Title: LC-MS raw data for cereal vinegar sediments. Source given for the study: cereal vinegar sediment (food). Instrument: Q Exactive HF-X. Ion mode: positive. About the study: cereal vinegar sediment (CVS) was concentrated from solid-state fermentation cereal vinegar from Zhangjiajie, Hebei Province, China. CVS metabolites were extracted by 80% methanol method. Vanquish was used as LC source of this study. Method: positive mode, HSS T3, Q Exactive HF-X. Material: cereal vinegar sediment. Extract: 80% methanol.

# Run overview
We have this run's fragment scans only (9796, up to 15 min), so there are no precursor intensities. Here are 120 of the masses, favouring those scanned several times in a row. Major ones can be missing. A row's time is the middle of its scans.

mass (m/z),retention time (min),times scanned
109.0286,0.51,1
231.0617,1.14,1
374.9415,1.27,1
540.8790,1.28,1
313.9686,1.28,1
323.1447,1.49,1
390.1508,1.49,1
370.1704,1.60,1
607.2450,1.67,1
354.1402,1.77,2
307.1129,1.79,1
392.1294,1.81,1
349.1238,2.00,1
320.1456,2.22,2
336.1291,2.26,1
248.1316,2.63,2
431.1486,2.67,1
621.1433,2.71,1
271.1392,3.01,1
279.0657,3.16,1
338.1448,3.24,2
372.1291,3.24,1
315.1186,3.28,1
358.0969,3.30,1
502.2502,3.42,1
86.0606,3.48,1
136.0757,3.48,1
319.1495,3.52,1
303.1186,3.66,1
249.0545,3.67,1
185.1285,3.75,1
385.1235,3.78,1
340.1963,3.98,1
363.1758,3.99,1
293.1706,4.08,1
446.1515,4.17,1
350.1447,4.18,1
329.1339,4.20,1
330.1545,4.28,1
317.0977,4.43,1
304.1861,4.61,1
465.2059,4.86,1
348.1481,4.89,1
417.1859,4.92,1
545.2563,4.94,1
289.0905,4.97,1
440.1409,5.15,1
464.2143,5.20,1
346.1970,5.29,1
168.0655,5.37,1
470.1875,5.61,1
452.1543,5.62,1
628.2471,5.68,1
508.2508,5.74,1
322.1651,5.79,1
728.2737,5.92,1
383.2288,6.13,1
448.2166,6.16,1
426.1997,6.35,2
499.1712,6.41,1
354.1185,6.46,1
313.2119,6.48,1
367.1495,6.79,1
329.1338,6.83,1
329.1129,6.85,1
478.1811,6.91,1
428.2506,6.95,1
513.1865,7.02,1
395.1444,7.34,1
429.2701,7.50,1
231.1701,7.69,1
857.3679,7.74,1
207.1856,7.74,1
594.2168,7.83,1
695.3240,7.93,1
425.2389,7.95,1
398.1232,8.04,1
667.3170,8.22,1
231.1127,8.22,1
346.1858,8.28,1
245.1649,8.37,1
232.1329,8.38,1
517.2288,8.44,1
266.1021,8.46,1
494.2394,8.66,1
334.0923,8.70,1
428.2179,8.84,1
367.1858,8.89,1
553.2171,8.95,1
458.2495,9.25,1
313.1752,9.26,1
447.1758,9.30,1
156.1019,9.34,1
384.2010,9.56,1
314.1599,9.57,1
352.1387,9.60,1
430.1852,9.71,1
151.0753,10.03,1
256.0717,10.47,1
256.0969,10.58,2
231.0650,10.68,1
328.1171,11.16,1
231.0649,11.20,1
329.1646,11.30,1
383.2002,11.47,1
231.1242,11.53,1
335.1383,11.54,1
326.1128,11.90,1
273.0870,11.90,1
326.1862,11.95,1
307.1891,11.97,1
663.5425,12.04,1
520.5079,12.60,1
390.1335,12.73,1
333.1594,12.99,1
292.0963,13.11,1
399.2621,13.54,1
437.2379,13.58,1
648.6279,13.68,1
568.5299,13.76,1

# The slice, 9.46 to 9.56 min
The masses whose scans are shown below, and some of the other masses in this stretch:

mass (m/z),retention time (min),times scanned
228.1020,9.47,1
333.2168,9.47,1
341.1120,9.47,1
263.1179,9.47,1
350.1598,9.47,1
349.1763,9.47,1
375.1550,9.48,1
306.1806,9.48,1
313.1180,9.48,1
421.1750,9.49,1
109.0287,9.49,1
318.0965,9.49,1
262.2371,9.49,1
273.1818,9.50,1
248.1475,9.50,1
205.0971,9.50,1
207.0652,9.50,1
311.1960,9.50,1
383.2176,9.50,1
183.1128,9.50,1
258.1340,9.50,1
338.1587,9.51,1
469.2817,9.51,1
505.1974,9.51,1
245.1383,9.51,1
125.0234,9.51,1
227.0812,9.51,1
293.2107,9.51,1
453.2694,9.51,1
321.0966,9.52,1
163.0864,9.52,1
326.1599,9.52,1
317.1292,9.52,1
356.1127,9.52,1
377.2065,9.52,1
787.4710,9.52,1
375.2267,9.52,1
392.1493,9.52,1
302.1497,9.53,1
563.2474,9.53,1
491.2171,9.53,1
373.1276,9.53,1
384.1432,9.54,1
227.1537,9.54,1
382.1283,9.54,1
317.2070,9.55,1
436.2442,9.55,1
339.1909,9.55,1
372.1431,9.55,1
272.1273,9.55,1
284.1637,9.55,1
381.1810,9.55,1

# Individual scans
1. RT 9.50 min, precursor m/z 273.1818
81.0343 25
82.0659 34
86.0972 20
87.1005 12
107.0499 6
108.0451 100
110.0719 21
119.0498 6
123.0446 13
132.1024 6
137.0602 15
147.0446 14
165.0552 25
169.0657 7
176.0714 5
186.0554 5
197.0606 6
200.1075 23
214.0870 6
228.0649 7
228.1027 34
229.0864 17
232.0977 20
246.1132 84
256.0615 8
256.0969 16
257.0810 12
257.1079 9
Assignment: Tentative composition C13H25N2O4+. This scan alone may not settle the call.

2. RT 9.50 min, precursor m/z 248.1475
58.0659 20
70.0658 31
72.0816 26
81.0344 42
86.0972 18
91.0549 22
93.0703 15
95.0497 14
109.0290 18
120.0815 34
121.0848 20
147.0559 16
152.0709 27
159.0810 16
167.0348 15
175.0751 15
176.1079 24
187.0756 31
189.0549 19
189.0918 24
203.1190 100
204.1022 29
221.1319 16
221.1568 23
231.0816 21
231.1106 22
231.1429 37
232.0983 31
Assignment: By mass alone: 120.0815 C8H10N+, 93.0703 C7H9+, 91.0549 C7H7+, 86.0972 C5H12N+, 72.0816 C4H10N+, 70.0658 C4H8N+, 58.0659 C3H8N+. Possible markers: 120.0815 (phenylalanine immonium), 91.0549 (benzyl or tropylium), 86.0972 (leucine or isoleucine immonium).

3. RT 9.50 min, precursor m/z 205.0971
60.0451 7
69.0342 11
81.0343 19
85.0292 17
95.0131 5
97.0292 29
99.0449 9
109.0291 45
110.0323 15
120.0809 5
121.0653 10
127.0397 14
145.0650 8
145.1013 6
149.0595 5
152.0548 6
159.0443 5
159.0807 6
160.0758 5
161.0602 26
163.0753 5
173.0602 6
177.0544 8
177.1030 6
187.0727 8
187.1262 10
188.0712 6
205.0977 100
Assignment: The ion is C11H13N2O2+.
Assigned peaks:
  m/z 205.0977 C11H13N2O2+ (precursor)
  m/z 188.0712 C11H10NO2+
  m/z 177.1030 C10H13N2O+
  m/z 163.0753 C10H11O2+
  m/z 161.0602 C10H9O2+
  m/z 160.0758 C10H10NO+
  m/z 159.0443 C10H7O2+
  m/z 149.0595 C9H9O2+
  m/z 145.0650 C10H9O+
  m/z 121.0653 C8H9O+
  m/z 120.0809 C8H10N+
  m/z 109.0291 C6H5O2+
  m/z 99.0449 C5H7O2+
  m/z 97.0292 C5H5O2+
  m/z 95.0131 C5H3O2+
  m/z 85.0292 C4H5O2+
  m/z 81.0343 C5H5O+
  m/z 69.0342 C4H5O+
  m/z 60.0451 C2H6NO+

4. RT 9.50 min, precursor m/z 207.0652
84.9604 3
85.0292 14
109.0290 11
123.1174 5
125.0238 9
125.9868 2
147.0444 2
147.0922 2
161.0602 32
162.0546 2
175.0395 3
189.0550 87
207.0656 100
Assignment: Ion C11H11O4+, likely [M+H]+ of C11H10O4; structure open.
Assigned peaks:
  m/z 207.0656 C11H11O4+ (precursor)
  m/z 189.0550 C11H9O3+
  m/z 161.0602 C10H9O2+
  m/z 125.0238 C6H5O3+
  m/z 109.0290 C6H5O2+
  m/z 85.0292 C4H5O2+

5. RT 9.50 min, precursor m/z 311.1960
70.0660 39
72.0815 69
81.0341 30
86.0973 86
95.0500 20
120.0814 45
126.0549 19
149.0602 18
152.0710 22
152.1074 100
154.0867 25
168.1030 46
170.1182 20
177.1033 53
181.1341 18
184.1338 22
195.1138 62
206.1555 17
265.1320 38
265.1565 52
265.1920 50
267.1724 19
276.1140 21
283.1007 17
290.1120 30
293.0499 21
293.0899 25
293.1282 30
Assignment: Tentative composition C16H27N2O4+.
Assigned peaks:
  m/z 267.1724 C14H23N2O3+
  m/z 265.1920 C15H25N2O2+
  m/z 265.1565 C14H21N2O3+
  m/z 265.1320 C14H19NO4+•
  m/z 206.1555 C13H20NO+
  m/z 195.1138 C10H15N2O2+
  m/z 184.1338 C10H18NO2+
  m/z 181.1341 C10H17N2O+
  m/z 177.1033 C10H13N2O+
  m/z 170.1182 C9H16NO2+
  m/z 168.1030 C9H14NO2+
  m/z 154.0867 C8H12NO2+
  m/z 152.1074 C9H14NO+
  m/z 152.0710 C8H10NO2+
  m/z 149.0602 C9H9O2+
  m/z 126.0549 C6H8NO2+
  m/z 120.0814 C8H10N+
  m/z 95.0500 C6H7O+
  m/z 86.0973 C5H12N+
  m/z 81.0341 C5H5O+
  m/z 72.0815 C4H10N+
  m/z 70.0660 C4H8N+

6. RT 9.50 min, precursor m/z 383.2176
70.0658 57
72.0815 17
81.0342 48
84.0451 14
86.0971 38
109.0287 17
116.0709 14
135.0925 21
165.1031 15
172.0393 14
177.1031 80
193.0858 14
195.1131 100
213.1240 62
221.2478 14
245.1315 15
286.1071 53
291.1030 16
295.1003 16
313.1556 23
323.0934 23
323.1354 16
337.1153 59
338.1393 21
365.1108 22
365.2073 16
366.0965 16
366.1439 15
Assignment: Formula candidates: C19H31N2O6+, score 0.86. Top candidate: [M+H]+ of C19H30N2O6. Assuming C19H31N2O6+: fragments: 365.2073 C19H29N2O5+, 313.1556 C18H21N2O3+, 213.1240 C10H17N2O3+, 195.1131 C10H15N2O2+, 177.1031 C10H13N2O+, 172.0393 C10H6NO2+, 165.1031 C9H13N2O+, 135.0925 C8H11N2+, 116.0709 C5H10NO2+, 109.0287 C6H5O2+, 86.0971 C5H12N+, 84.0451 C4H6NO+, 81.0342 C5H5O+, 72.0815 C4H10N+, 70.0658 C4H8N+.

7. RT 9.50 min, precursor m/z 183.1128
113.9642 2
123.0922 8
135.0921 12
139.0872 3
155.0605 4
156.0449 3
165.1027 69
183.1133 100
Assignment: The ion is C9H15N2O2+.
Assigned peaks:
  m/z 183.1133 C9H15N2O2+ (precursor)
  m/z 165.1027 C9H13N2O+
  m/z 139.0872 C7H11N2O+
  m/z 135.0921 C8H11N2+
  m/z 123.0922 C7H11N2+

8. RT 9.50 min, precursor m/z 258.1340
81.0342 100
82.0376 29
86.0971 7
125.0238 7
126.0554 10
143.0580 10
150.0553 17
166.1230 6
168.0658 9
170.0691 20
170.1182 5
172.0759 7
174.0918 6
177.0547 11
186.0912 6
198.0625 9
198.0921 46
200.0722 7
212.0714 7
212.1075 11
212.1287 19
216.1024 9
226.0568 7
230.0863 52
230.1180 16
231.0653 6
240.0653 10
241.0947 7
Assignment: Tentative composition C12H20NO5+. This scan alone may not settle the call.

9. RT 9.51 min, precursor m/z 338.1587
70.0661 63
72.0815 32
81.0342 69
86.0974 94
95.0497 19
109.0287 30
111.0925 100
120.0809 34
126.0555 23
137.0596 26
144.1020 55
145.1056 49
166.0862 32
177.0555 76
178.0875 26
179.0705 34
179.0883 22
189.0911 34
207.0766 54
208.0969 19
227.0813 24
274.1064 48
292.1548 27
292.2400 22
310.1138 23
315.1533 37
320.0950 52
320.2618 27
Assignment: Tentative composition C17H24NO6+. Another ion of the same compound would help confirm this.
Assigned peaks:
  m/z 292.1548 C16H22NO4+
  m/z 208.0969 C11H14NO3+
  m/z 189.0911 C12H13O2+
  m/z 179.0705 C10H11O3+
  m/z 178.0875 C10H12NO2+
  m/z 177.0555 C10H9O3+
  m/z 166.0862 C9H12NO2+
  m/z 144.1020 C7H14NO2+
  m/z 137.0596 C8H9O2+
  m/z 126.0555 C6H8NO2+
  m/z 120.0809 C8H10N+
  m/z 109.0287 C6H5O2+
  m/z 95.0497 C6H7O+
  m/z 86.0974 C5H12N+
  m/z 81.0342 C5H5O+
  m/z 72.0815 C4H10N+
  m/z 70.0661 C4H8N+

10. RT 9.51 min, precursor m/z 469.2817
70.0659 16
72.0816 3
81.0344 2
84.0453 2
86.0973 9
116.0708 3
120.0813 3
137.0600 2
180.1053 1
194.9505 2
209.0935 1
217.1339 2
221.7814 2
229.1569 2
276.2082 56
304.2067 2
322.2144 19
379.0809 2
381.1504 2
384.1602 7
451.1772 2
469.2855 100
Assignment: By mass alone: 120.0813 C8H10N+, 116.0708 C5H10NO2+, 86.0973 C5H12N+, 72.0816 C4H10N+, 70.0659 C4H8N+. Possible markers: 86.0973 (leucine or isoleucine immonium), 70.0659 (proline immonium).

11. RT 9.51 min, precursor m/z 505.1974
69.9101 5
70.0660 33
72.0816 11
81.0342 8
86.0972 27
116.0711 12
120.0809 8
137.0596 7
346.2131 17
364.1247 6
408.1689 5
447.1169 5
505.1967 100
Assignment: By mass alone: 120.0809 C8H10N+, 116.0711 C5H10NO2+, 86.0972 C5H12N+, 81.0342 C5H5O+, 72.0816 C4H10N+, 70.0660 C4H8N+. Possible markers: 120.0809 (phenylalanine immonium), 86.0972 (leucine or isoleucine immonium), 70.0660 (proline immonium).

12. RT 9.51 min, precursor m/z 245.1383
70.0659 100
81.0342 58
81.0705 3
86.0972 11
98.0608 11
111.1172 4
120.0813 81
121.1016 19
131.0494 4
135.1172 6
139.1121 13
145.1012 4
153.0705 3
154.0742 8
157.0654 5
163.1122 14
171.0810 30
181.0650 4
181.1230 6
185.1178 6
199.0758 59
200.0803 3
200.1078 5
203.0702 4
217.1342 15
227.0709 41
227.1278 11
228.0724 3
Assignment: Neutral losses: H2O to 227.1278. By mass alone: 139.1121 C9H15O+, 135.1172 C10H15+, 121.1016 C9H13+, 120.0813 C8H10N+, 98.0608 C5H8NO+, 86.0972 C5H12N+, 81.0342 C5H5O+, 70.0659 C4H8N+. Possible markers: 120.0813 (phenylalanine immonium), 70.0659 (proline immonium).

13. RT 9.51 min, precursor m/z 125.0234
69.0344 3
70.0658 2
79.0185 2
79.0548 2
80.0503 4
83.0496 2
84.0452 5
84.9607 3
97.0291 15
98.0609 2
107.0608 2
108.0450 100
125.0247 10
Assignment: Tentative composition C6H5O3+. May be an in-source fragment.

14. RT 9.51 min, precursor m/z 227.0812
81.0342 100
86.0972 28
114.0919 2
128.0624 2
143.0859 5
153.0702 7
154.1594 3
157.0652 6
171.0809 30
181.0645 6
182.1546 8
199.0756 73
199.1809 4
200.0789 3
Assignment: Ion C13H11N2O2+, likely [M+H]+ of C13H10N2O2; structure open.
Assigned peaks:
  m/z 171.0809 C12H11O+
  m/z 157.0652 C11H9O+
  m/z 153.0702 C12H9+
  m/z 143.0859 C11H11+
  m/z 81.0342 C5H5O+

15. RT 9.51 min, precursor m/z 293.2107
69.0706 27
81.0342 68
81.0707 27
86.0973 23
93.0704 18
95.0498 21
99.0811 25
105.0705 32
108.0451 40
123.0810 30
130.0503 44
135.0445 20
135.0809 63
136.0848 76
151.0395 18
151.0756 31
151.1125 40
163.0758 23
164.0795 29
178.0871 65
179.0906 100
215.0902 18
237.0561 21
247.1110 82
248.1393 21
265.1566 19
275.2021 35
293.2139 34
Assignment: Neutral losses: H2O to 275.2021. By mass alone: 151.1125 C10H15O+, 135.0809 C9H11O+, 123.0810 C8H11O+, 105.0705 C8H9+, 99.0811 C6H11O+, 95.0498 C6H7O+, 93.0704 C7H9+, 86.0973 C5H12N+, 81.0707 C6H9+, 81.0342 C5H5O+, 69.0706 C5H9+. Possible markers: 86.0973 (leucine or isoleucine immonium).

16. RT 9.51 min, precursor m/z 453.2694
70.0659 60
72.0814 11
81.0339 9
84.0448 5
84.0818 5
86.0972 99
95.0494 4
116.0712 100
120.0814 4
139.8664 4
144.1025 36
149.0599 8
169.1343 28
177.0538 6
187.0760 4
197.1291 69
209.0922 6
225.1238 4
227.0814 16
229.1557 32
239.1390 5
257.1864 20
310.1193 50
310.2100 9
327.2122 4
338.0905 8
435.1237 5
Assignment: Ion C22H37N4O6+, likely [M+H]+ of C22H36N4O6; structure open.
Assigned peaks:
  m/z 257.1864 C13H25N2O3+
  m/z 229.1557 C11H21N2O3+
  m/z 225.1238 C11H17N2O3+
  m/z 209.0922 C10H13N2O3+
  m/z 197.1291 C10H17N2O2+
  m/z 169.1343 C9H17N2O+
  m/z 149.0599 C9H9O2+
  m/z 144.1025 C7H14NO2+
  m/z 120.0814 C8H10N+
  m/z 116.0712 C5H10NO2+
  m/z 86.0972 C5H12N+
  m/z 84.0818 C5H10N+
  m/z 84.0448 C4H6NO+
  m/z 81.0339 C5H5O+
  m/z 72.0814 C4H10N+
  m/z 70.0659 C4H8N+

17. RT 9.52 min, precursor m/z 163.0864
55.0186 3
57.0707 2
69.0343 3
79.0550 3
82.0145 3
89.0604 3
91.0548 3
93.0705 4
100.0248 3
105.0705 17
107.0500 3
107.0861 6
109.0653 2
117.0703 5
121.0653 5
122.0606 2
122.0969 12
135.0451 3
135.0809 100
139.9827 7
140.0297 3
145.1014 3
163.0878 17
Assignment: Tentative composition C9H11N2O+. May be an in-source fragment.

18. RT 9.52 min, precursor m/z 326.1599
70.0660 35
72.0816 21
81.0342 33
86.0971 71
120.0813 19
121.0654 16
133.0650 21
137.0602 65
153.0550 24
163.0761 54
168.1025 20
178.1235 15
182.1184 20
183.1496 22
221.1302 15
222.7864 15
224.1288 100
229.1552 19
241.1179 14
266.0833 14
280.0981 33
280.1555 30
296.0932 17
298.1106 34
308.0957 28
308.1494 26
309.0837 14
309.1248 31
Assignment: The ion is C16H24NO6+.
Assigned peaks:
  m/z 280.1555 C15H22NO4+
  m/z 224.1288 C12H18NO3+
  m/z 182.1184 C10H16NO2+
  m/z 178.1235 C11H16NO+
  m/z 168.1025 C9H14NO2+
  m/z 163.0761 C10H11O2+
  m/z 153.0550 C8H9O3+
  m/z 137.0602 C8H9O2+
  m/z 133.0650 C9H9O+
  m/z 121.0654 C8H9O+
  m/z 120.0813 C8H10N+
  m/z 86.0971 C5H12N+
  m/z 81.0342 C5H5O+
  m/z 72.0816 C4H10N+
  m/z 70.0660 C4H8N+

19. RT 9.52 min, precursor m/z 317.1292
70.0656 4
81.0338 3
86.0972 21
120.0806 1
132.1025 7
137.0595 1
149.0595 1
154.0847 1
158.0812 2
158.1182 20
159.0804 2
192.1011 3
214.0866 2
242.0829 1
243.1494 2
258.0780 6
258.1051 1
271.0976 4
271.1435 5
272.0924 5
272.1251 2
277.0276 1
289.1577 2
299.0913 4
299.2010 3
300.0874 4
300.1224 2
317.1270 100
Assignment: By mass alone: 158.1182 C8H16NO2+, 132.1025 C6H14NO2+, 86.0972 C5H12N+, 81.0338 C5H5O+, 70.0656 C4H8N+. Possible markers: 86.0972 (leucine or isoleucine immonium), 70.0656 (proline immonium).

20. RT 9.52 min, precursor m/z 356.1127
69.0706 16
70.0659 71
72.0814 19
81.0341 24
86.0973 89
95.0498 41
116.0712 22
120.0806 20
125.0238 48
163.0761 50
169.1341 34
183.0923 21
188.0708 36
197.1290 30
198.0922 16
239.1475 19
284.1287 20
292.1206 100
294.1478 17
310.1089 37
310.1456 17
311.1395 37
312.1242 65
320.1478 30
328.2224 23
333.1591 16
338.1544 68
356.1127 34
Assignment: Tentative composition C19H18NO6+.
Assigned peaks:
  m/z 356.1127 C19H18NO6+ (precursor)
  m/z 312.1242 C18H18NO4+
  m/z 310.1089 C18H16NO4+
  m/z 284.1287 C17H18NO3+
  m/z 198.0922 C13H12NO+
  m/z 188.0708 C11H10NO2+
  m/z 163.0761 C10H11O2+
  m/z 125.0238 C6H5O3+
  m/z 120.0806 C8H10N+
  m/z 116.0712 C5H10NO2+
  m/z 95.0498 C6H7O+
  m/z 81.0341 C5H5O+
  m/z 72.0814 C4H10N+
  m/z 70.0659 C4H8N+
  m/z 69.0706 C5H9+

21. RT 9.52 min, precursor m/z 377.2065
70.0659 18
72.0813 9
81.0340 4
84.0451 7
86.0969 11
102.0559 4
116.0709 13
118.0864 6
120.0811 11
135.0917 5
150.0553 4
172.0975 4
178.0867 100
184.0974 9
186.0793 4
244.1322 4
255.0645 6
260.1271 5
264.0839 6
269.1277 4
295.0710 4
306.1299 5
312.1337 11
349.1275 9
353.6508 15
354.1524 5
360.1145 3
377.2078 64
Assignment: By mass alone: 120.0811 C8H10N+, 118.0864 C5H12NO2+, 116.0709 C5H10NO2+, 86.0969 C5H12N+, 84.0451 C4H6NO+, 72.0813 C4H10N+, 70.0659 C4H8N+. Possible markers: 70.0659 (proline immonium). Formula candidates: C20H29N2O5+, score 0.37.

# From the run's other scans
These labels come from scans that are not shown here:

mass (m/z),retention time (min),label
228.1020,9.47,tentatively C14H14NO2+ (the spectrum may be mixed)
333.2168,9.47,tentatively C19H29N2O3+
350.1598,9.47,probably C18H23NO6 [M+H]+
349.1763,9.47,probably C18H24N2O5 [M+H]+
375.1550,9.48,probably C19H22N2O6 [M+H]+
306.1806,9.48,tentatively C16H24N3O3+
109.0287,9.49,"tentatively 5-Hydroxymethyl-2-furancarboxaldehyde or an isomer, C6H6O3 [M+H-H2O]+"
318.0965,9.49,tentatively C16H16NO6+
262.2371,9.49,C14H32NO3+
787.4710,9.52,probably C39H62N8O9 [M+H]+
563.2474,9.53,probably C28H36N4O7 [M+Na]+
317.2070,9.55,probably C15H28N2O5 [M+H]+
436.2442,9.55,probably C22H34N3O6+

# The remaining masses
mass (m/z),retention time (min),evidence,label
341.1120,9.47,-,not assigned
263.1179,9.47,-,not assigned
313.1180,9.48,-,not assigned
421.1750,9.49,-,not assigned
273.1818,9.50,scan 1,tentatively C13H25N2O4+
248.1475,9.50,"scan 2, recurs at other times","not assigned (perhaps background, or a peak's tail)"
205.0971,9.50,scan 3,C11H13N2O2+
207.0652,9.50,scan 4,probably C11H10O4 [M+H]+
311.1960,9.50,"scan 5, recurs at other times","tentatively C16H27N2O4+ (perhaps background, or a peak's tail)"
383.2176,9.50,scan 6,not assigned
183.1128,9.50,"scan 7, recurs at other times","C9H15N2O2+ (perhaps background, or a peak's tail)"
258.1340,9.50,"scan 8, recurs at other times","tentatively C12H20NO5+ (perhaps background, or a peak's tail)"
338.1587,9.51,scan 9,tentatively C17H24NO6+
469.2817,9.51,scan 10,not assigned
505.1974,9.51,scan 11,not assigned
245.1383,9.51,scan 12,not assigned
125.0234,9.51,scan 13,tentatively C6H5O3+
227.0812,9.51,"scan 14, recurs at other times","probably C13H10N2O2 [M+H]+ (perhaps background, or a peak's tail)"
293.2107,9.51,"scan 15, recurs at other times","not assigned (perhaps background, or a peak's tail)"
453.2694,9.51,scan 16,probably C22H36N4O6 [M+H]+
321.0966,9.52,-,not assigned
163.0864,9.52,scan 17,tentatively C9H11N2O+
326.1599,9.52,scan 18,C16H24NO6+
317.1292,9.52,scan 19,not assigned
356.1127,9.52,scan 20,tentatively C19H18NO6+
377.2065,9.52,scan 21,not assigned
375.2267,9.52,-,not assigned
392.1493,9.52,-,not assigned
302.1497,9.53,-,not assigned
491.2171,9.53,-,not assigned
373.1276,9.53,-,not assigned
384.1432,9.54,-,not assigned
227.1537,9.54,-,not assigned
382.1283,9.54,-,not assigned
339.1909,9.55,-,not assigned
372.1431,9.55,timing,probably [M+Na]+ of the molecule that gives 350.1598 (C18H23NO6)
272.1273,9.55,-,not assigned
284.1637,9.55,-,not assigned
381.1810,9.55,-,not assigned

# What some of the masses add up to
- At 9.47 min, 2 masses probably come from one molecule, C18H23NO6: 350.1598 [M+H]+ and 372.1431 [M+Na]+.